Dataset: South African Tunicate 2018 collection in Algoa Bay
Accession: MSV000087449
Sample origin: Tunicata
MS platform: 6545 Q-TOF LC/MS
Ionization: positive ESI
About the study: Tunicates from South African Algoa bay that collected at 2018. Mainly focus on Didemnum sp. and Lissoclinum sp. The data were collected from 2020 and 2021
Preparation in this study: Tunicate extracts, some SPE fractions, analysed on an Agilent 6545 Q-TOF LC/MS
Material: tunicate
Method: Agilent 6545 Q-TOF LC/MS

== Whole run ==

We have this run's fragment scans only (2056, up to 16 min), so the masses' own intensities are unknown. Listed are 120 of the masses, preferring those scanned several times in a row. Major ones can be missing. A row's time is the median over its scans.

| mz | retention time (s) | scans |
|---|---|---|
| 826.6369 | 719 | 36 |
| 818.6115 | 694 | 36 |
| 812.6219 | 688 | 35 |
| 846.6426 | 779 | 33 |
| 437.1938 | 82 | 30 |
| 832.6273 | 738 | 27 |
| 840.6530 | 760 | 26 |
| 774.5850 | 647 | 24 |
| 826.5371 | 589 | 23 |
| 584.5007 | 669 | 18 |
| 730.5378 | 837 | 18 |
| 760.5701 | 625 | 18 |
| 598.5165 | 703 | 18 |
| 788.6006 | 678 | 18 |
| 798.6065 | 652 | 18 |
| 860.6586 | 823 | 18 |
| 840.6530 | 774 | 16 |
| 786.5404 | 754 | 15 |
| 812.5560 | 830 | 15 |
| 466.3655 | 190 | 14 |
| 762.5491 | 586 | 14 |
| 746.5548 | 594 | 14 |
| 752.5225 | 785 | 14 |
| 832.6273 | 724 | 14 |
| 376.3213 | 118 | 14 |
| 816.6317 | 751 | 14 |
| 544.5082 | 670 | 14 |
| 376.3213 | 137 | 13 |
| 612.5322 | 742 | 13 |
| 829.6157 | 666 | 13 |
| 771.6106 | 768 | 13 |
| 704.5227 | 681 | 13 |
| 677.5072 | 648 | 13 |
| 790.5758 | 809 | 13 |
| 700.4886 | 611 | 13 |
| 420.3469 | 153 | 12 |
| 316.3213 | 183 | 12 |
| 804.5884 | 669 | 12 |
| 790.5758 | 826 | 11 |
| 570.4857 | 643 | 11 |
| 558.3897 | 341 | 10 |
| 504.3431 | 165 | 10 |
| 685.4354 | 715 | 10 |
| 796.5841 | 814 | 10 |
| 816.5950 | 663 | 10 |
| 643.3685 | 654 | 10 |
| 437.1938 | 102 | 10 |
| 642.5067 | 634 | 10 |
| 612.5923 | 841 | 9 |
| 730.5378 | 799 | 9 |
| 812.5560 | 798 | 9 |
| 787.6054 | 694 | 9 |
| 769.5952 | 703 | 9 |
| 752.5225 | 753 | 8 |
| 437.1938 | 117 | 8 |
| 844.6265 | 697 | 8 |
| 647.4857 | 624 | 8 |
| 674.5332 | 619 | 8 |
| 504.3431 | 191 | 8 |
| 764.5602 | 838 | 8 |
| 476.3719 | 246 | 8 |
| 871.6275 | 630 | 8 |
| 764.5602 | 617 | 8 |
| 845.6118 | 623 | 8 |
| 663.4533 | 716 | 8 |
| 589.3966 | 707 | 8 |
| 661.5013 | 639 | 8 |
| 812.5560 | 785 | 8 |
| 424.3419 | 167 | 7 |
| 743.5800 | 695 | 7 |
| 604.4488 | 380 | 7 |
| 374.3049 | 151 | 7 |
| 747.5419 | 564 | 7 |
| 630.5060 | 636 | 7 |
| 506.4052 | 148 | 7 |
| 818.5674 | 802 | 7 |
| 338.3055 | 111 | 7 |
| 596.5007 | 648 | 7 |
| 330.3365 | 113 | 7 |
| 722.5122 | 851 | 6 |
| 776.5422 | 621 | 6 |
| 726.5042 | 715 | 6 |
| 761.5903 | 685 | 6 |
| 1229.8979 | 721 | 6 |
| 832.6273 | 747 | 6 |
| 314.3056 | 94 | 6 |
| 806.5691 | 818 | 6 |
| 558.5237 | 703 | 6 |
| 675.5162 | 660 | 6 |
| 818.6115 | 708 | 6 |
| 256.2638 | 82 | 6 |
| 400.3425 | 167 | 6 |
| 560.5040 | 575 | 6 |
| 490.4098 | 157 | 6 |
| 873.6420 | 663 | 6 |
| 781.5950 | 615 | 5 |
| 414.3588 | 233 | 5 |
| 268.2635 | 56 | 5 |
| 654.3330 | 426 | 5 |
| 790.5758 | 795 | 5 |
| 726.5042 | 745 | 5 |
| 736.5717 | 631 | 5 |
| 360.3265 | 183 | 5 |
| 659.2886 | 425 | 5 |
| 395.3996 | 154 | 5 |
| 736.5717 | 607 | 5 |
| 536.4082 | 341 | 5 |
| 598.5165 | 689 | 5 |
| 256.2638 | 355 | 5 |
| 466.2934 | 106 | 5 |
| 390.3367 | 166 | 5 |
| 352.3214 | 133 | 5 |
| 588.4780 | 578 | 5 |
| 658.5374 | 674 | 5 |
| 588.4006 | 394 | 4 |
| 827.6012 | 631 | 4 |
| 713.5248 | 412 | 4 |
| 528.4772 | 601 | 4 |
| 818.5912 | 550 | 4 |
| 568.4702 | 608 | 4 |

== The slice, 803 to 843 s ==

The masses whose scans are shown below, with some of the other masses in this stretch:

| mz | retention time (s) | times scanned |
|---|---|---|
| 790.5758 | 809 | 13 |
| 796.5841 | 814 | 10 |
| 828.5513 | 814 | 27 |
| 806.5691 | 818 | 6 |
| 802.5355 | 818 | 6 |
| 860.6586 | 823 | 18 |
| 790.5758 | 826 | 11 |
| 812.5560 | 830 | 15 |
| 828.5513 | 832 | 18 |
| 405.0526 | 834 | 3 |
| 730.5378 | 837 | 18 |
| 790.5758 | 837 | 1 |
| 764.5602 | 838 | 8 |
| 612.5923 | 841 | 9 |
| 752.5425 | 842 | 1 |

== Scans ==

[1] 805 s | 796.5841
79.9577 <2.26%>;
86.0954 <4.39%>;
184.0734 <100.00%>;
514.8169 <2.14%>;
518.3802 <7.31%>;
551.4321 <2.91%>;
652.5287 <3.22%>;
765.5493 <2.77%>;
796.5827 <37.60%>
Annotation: Tentative composition C45H83NO8P+. Likely class: Glycerophospholipids.
Peak assignments: 86.0954: C5H12N+; 518.3802: C31H52NO5+; 796.5827: C45H83NO8P+ (precursor)

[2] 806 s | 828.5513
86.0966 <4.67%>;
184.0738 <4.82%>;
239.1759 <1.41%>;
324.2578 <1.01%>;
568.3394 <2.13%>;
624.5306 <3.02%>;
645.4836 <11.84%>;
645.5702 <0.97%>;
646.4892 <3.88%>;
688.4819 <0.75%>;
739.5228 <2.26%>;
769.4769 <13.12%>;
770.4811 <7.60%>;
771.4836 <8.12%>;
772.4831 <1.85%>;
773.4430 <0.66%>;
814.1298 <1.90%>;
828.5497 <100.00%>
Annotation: The ion is C46H80NNaO8P+. Likely class: Glycerophospholipids.
Peak assignments: 86.0966: C5H12N+; 568.3394: C30H51NO7P+; 688.4819: C44H67NO3P+; 769.4769: C43H71NaO8P+ (loss of C3H9N); 770.4811: C43H72NaO8P+•; 828.5497: C46H80NNaO8P+ (precursor)

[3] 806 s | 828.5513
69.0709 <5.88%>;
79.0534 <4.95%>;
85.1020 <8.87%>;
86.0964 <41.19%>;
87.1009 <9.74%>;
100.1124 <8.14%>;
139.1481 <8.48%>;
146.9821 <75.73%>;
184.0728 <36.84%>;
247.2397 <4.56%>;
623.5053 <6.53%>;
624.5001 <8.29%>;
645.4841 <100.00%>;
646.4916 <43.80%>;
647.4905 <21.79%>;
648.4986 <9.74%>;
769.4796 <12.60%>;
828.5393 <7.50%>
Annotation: A weak lead: PC 38:6, C46H80NO8P, [M+Na]+.
Peak assignments: 79.0534: C6H7+; 86.0964: C5H12N+; 100.1124: C6H14N+; 139.1481: C10H19+; 146.9821: C2H5NaO4P+; 769.4796: C43H71NaO8P+ (loss of C3H9N); 828.5393: C46H80NNaO8P+ (precursor)

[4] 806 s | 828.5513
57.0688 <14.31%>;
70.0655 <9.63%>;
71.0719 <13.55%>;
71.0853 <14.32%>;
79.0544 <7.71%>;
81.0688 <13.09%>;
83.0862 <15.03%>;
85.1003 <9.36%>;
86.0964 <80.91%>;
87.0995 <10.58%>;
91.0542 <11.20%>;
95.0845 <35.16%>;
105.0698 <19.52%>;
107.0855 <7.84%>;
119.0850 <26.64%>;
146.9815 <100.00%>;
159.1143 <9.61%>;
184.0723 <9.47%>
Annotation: Ion C46H80NNaO8P+, likely [M+Na]+ of C46H80NO8P; structure open. Likely class: Glycerophospholipids.
Peak assignments: 57.0688: C4H9+; 70.0655: C4H8N+; 71.0853: C5H11+; 79.0544: C6H7+; 81.0688: C6H9+; 83.0862: C6H11+; 85.1003: C6H13+; 86.0964: C5H12N+; 91.0542: C7H7+; 95.0845: C7H11+; 105.0698: C8H9+; 107.0855: C8H11+; 119.0850: C9H11+; 146.9815: C2H5NaO4P+

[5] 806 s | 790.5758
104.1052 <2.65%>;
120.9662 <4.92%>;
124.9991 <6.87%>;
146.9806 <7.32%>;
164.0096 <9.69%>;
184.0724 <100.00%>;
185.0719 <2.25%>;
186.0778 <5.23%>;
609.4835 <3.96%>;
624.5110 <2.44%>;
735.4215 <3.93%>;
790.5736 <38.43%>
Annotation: Tentative composition C44H82NNaO7P+.
Peak assignments: 146.9806: C2H5NaO4P+; 790.5736: C44H82NNaO7P+ (precursor)

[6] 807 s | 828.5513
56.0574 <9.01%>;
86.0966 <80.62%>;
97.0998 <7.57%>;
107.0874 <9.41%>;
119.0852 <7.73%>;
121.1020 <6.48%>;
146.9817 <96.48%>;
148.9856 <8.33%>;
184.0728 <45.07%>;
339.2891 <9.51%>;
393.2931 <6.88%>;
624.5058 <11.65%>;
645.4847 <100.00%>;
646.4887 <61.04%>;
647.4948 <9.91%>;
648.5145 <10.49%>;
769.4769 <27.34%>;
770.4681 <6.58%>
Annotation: Ion C46H80NNaO8P+, likely [M+Na]+ of C46H80NO8P; structure open.
Peak assignments: 86.0966: C5H12N+; 119.0852: C9H11+; 146.9817: C2H5NaO4P+; 339.2891: C21H39O3+; 769.4769: C43H71NaO8P+ (loss of C3H9N); 770.4681: C42H70NNaO8P+ (loss of C4H10)

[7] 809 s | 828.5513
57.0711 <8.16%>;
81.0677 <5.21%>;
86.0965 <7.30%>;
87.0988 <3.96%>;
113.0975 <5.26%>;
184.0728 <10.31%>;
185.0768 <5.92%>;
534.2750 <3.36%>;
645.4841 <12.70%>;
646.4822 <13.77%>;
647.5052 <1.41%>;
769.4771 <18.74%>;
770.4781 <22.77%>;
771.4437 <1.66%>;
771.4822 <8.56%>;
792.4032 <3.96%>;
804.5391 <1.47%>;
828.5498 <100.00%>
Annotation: Tentative composition C46H80NNaO8P+.
Peak assignments: 86.0965: C5H12N+; 185.0768: C7H14NaO4+; 534.2750: C29H43O7P+•; 769.4771: C43H71NaO8P+ (loss of C3H9N); 828.5498: C46H80NNaO8P+ (precursor)

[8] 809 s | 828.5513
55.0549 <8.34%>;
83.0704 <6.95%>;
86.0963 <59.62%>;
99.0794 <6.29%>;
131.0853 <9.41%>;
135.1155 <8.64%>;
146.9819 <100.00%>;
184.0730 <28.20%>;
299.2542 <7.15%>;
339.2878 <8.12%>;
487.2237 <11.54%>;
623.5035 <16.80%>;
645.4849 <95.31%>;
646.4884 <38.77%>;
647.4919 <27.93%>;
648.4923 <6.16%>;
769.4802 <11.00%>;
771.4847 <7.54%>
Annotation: Probably PC O-38:7;O, C46H80NO8P, as [M+Na]+.
Peak assignments: 55.0549: C4H7+; 86.0963: C5H12N+; 99.0794: C6H11O+; 131.0853: C10H11+; 135.1155: C10H15+; 146.9819: C2H5NaO4P+; 339.2878: C21H39O3+; 623.5035: C41H67O4+

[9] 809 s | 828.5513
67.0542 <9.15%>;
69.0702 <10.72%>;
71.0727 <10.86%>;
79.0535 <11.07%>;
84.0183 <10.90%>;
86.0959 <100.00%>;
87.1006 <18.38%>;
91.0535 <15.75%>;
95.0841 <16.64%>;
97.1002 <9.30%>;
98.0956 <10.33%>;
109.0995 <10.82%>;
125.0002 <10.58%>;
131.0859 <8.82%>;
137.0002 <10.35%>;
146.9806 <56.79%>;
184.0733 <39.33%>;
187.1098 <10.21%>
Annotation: Ion C46H80NNaO8P+, likely [M+Na]+ of C46H80NO8P; structure open.
Peak assignments: 67.0542: C5H7+; 69.0702: C5H9+; 79.0535: C6H7+; 86.0959: C5H12N+; 91.0535: C7H7+; 97.1002: C7H13+; 98.0956: C6H12N+; 131.0859: C10H11+; 146.9806: C2H5NaO4P+; 187.1098: C11H16NaO+

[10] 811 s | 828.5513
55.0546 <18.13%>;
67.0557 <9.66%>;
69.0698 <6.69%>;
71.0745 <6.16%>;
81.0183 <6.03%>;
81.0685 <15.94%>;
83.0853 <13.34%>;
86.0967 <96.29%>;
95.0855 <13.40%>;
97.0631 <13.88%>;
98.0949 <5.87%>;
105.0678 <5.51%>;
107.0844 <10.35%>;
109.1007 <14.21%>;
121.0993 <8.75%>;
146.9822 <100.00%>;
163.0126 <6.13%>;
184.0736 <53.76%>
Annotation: Tentative composition C46H80NNaO8P+. Likely class: Glycerophospholipids.
Peak assignments: 55.0546: C4H7+; 69.0698: C5H9+; 83.0853: C6H11+; 86.0967: C5H12N+; 95.0855: C7H11+; 107.0844: C8H11+; 109.1007: C8H13+; 146.9822: C2H5NaO4P+; 163.0126: C3H9NaO4P+

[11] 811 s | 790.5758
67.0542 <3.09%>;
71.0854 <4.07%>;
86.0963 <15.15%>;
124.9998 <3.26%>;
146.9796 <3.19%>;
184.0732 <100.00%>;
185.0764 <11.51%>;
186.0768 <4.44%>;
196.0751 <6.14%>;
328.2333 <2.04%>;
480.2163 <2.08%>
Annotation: Probably PC O-38:7, C46H80NO7P, as [M+H]+.
Peak assignments: 71.0854: C5H11+; 86.0963: C5H12N+; 196.0751: C13H10NO+

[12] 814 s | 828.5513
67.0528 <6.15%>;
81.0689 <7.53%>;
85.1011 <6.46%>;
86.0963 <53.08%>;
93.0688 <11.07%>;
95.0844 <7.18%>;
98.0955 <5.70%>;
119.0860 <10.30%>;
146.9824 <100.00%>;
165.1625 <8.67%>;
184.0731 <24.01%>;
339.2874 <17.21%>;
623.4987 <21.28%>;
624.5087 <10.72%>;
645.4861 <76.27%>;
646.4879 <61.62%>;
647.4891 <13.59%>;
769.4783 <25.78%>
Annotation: Tentative composition C46H80NNaO8P+.
Peak assignments: 81.0689: C6H9+; 85.1011: C6H13+; 86.0963: C5H12N+; 93.0688: C7H9+; 95.0844: C7H11+; 98.0955: C6H12N+; 119.0860: C9H11+; 165.1625: C12H21+; 769.4783: C43H71NaO8P+ (loss of C3H9N)

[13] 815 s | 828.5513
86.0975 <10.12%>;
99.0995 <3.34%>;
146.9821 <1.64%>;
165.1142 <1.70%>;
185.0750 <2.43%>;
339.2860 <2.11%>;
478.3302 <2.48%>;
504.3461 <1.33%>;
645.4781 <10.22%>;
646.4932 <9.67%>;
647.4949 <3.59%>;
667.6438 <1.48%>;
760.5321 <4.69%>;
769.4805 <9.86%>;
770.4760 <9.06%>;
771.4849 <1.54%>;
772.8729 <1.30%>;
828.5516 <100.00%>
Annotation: Tentative composition C46H80NNaO8P+. A better scan would help confirm this.

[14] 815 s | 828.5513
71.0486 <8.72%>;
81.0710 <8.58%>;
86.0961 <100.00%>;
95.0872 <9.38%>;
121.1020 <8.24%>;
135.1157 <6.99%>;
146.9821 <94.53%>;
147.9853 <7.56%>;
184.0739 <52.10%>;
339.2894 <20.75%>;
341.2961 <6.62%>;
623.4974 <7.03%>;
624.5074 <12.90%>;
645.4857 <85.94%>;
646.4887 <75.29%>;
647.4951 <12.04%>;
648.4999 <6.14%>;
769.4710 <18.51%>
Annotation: Tentative composition C46H80NNaO8P+.
Peak assignments: 71.0486: C4H7O+; 86.0961: C5H12N+; 135.1157: C10H15+; 146.9821: C2H5NaO4P+; 339.2894: C21H39O3+; 769.4710: C43H71NaO8P+ (loss of C3H9N)

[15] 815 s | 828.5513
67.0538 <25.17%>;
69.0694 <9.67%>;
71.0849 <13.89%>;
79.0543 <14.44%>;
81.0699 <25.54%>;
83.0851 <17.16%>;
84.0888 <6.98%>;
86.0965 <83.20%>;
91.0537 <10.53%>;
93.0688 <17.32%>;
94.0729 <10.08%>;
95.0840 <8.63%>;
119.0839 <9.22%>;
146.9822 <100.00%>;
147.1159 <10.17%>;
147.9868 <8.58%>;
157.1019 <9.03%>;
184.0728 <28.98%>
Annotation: A weak lead: PC 38:6, C46H80NO8P, [M+Na]+.
Peak assignments: 67.0538: C5H7+; 69.0694: C5H9+; 71.0849: C5H11+; 79.0543: C6H7+; 81.0699: C6H9+; 83.0851: C6H11+; 86.0965: C5H12N+; 91.0537: C7H7+; 93.0688: C7H9+; 146.9822: C2H5NaO4P+; 147.1159: C11H15+

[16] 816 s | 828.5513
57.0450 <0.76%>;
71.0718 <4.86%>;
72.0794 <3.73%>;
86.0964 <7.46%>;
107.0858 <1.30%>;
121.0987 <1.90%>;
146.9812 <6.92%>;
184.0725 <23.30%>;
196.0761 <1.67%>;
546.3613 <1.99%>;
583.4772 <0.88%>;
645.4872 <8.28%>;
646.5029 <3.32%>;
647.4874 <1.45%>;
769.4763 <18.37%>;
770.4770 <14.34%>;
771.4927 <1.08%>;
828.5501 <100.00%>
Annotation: Tentative composition C46H80NNaO8P+. Likely class: Glycerophospholipids.
Peak assignments: 86.0964: C5H12N+; 107.0858: C8H11+; 146.9812: C2H5NaO4P+; 196.0761: C13H10NO+; 645.4872: C43H65O4+; 769.4763: C43H71NaO8P+ (loss of C3H9N); 771.4927: C43H73NaO8P+ (loss of C3H7N); 828.5501: C46H80NNaO8P+ (precursor)

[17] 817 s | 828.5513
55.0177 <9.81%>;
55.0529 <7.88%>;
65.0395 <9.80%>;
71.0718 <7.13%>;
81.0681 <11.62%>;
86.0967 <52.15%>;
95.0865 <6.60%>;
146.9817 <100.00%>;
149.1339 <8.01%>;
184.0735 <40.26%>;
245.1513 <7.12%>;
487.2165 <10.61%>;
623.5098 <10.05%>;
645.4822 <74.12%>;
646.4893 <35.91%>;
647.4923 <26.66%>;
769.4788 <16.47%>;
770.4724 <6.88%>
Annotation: Ion C46H80NNaO8P+, likely [M+Na]+ of C46H80NO8P; structure open. Likely class: Glycerophospholipids.
Peak assignments: 55.0177: C3H3O+; 86.0967: C5H12N+; 146.9817: C2H5NaO4P+; 245.1513: C14H22NaO2+; 646.4893: C37H70NNaO4P+ (loss of C9H10O4); 769.4788: C43H71NaO8P+ (loss of C3H9N); 770.4724: C42H70NNaO8P+ (loss of C4H10)

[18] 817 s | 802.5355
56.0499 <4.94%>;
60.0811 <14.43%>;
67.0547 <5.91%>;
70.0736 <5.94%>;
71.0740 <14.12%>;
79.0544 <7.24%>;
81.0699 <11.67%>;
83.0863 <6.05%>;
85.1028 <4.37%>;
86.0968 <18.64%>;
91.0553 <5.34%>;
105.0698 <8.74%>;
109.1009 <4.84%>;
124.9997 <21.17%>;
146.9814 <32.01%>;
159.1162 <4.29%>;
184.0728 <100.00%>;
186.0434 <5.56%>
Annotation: Tentative composition C44H78NNaO8P+.
Peak assignments: 56.0499: C3H6N+; 60.0811: C3H10N+; 67.0547: C5H7+; 79.0544: C6H7+; 81.0699: C6H9+; 86.0968: C5H12N+; 105.0698: C8H9+; 109.1009: C8H13+; 146.9814: C2H5NaO4P+; 159.1162: C12H15+

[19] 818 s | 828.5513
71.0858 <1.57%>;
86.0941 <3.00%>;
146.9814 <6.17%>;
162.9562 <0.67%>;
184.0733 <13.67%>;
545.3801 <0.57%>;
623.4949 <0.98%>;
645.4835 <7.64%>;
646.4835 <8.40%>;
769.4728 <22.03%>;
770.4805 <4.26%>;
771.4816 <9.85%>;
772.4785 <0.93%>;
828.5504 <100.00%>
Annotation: A weak lead: PC 38:6, C46H80NO8P, [M+Na]+.
Peak assignments: 71.0858: C5H11+; 146.9814: C2H5NaO4P+; 769.4728: C43H71NaO8P+ (loss of C3H9N); 770.4805: C43H72NaO8P+•; 771.4816: C42H71NNaO8P+•; 828.5504: C46H80NNaO8P+ (precursor)

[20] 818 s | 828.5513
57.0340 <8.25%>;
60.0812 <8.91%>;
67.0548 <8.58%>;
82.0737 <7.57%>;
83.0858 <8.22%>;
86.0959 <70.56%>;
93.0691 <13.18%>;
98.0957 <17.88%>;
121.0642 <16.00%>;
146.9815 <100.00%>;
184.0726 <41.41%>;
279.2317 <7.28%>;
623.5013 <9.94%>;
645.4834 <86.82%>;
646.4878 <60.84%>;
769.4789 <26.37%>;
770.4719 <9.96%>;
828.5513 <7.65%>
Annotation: Ion C46H80NNaO8P+, likely [M+Na]+ of C46H80NO8P; structure open.
Peak assignments: 57.0340: C3H5O+; 60.0812: C3H10N+; 67.0548: C5H7+; 83.0858: C6H11+; 86.0959: C5H12N+; 93.0691: C7H9+; 98.0957: C6H12N+; 121.0642: C8H9O+; 146.9815: C2H5NaO4P+; 279.2317: C18H31O2+; 769.4789: C43H71NaO8P+ (loss of C3H9N); 770.4719: C42H70NNaO8P+ (loss of C4H10); 828.5513: C46H80NNaO8P+ (precursor)

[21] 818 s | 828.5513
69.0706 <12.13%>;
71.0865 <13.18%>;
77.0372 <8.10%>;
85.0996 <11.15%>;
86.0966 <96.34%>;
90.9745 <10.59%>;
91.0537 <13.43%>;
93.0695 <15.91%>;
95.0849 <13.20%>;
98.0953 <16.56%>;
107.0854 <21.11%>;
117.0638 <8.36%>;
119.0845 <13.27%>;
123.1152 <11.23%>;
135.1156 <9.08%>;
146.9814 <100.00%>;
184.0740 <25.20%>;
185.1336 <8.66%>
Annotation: A weak lead: PC 38:6, C46H80NO8P, [M+Na]+.
Peak assignments: 69.0706: C5H9+; 86.0966: C5H12N+; 91.0537: C7H7+; 93.0695: C7H9+; 95.0849: C7H11+; 98.0953: C6H12N+; 107.0854: C8H11+; 119.0845: C9H11+; 135.1156: C10H15+; 146.9814: C2H5NaO4P+

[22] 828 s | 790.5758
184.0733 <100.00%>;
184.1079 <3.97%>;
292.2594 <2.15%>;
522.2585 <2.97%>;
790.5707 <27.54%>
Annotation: ether phosphatidylcholine; PC O-38:7; C46H80NO7P; [M+H]+. Sum composition; the individual chains are not resolved.

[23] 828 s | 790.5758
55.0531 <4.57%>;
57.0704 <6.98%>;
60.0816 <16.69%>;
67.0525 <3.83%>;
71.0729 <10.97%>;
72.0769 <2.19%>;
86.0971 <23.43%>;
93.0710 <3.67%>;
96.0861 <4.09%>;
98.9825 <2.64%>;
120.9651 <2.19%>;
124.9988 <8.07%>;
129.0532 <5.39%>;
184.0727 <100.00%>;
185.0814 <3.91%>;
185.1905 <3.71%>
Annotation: [M+H]+ of PC O-38:7, C46H80NO7P (rule-based lipid annotation). Sum composition; the individual chains are not resolved.
Peak assignments: 55.0531: C4H7+; 57.0704: C4H9+; 86.0971: C5H12N+; 124.9988: C2H6O4P+

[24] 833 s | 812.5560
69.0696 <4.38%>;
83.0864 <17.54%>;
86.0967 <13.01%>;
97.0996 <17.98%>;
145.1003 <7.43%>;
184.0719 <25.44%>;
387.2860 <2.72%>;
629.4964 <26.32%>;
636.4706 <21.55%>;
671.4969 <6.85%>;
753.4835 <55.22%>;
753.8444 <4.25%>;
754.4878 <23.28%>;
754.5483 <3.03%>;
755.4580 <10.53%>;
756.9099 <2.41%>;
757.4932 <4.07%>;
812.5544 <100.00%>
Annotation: Elutes with scan 22, and together they fit one molecule, C46H80NO7P, as [M+H]+ there and [M+Na]+ here. Probably PC O-38:7, C46H80NO7P, as [M+Na]+.
Peak assignments: 69.0696: C5H9+; 86.0967: C5H12N+; 145.1003: C11H13+; 753.4835: C43H71NaO7P+ (loss of C3H9N); 812.5544: C46H80NNaO7P+ (precursor)

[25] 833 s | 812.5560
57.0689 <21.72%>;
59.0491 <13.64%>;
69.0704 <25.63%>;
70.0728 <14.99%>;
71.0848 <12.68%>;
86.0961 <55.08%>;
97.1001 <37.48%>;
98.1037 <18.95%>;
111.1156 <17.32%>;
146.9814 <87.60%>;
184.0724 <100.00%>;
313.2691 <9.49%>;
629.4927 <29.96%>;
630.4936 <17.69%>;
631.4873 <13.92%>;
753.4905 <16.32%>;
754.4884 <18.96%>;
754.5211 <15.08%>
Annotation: Appears at about the same time as scan 22, and the two masses fit one molecule, C46H80NO7P, as [M+H]+ there and [M+Na]+ here. The ion is then C46H80NNaO7P+.
Peak assignments: 57.0689: C4H9+; 59.0491: C3H7O+; 69.0704: C5H9+; 71.0848: C5H11+; 86.0961: C5H12N+; 97.1001: C7H13+; 111.1156: C8H15+; 146.9814: C2H5NaO4P+; 629.4927: C43H65O3+; 754.4884: C43H72NaO7P+•; 754.5211: C44H76NaO6P+•

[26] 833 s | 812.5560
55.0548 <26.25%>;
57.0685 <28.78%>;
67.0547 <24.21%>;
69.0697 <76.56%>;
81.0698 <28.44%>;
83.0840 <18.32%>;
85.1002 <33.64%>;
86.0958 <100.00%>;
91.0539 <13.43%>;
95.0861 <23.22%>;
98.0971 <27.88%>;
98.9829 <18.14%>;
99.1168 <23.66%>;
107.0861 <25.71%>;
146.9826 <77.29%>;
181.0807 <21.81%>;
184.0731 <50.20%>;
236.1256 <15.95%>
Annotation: Appears at about the same time as scan 22, and together they fit one molecule, C46H80NO7P, as [M+H]+ there and [M+Na]+ here. Probably PC O-38:7, C46H80NO7P, as [M+Na]+. A better scan would help confirm this.
Peak assignments: 55.0548: C4H7+; 67.0547: C5H7+; 69.0697: C5H9+; 81.0698: C6H9+; 85.1002: C6H13+; 86.0958: C5H12N+; 91.0539: C7H7+; 95.0861: C7H11+; 98.0971: C6H12N+; 99.1168: C7H15+; 107.0861: C8H11+; 236.1256: C11H19NNaO3+

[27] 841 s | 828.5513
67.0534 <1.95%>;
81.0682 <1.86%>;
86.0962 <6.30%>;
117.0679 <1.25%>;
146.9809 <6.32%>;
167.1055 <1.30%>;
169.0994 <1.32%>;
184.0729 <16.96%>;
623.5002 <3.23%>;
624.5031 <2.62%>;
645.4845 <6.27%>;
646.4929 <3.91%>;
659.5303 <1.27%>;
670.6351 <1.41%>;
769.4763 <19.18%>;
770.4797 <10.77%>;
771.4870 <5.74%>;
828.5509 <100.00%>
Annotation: A weak lead: PC 38:6, C46H80NO8P, [M+Na]+.
Peak assignments: 67.0534: C5H7+; 86.0962: C5H12N+; 146.9809: C2H5NaO4P+; 167.1055: C10H15O2+; 769.4763: C43H71NaO8P+ (loss of C3H9N); 770.4797: C43H72NaO8P+•; 771.4870: C43H73NaO8P+ (loss of C3H7N); 828.5509: C46H80NNaO8P+ (precursor)

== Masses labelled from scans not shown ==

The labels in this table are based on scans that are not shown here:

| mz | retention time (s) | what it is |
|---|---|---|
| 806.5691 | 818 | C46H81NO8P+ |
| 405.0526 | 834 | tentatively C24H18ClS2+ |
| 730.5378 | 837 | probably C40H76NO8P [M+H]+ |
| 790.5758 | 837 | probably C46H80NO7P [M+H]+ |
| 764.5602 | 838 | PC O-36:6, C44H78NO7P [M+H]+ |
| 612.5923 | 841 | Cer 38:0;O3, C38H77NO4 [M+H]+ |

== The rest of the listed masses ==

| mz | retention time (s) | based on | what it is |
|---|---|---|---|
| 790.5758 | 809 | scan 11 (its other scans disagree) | likely PC O-38:7, C46H80NO7P [M+H]+ |
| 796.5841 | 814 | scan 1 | tentatively C45H83NO8P+ |
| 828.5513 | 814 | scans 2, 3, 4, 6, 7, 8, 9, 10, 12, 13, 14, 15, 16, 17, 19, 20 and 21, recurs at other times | likely PC O-38:7;O, C46H80NO8P [M+Na]+ (perhaps background, or a peak's tail) |
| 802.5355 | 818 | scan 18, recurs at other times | tentatively C44H78NNaO8P+ (perhaps background, or a peak's tail) |
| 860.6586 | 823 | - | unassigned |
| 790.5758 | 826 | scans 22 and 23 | PC O-38:7, C46H80NO7P [M+H]+ |
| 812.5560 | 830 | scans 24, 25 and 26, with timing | probably [M+Na]+ of the molecule that gives 790.5758 (PC O-38:7) |
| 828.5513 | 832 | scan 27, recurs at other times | tentatively PC 38:6, C46H80NO8P [M+Na]+ (perhaps background, or a peak's tail) |
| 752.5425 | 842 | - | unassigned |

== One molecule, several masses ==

- At 826 s, 2 masses probably come from one molecule, PC O-38:7 (C46H80NO7P): 790.5758 [M+H]+ and 812.5560 [M+Na]+.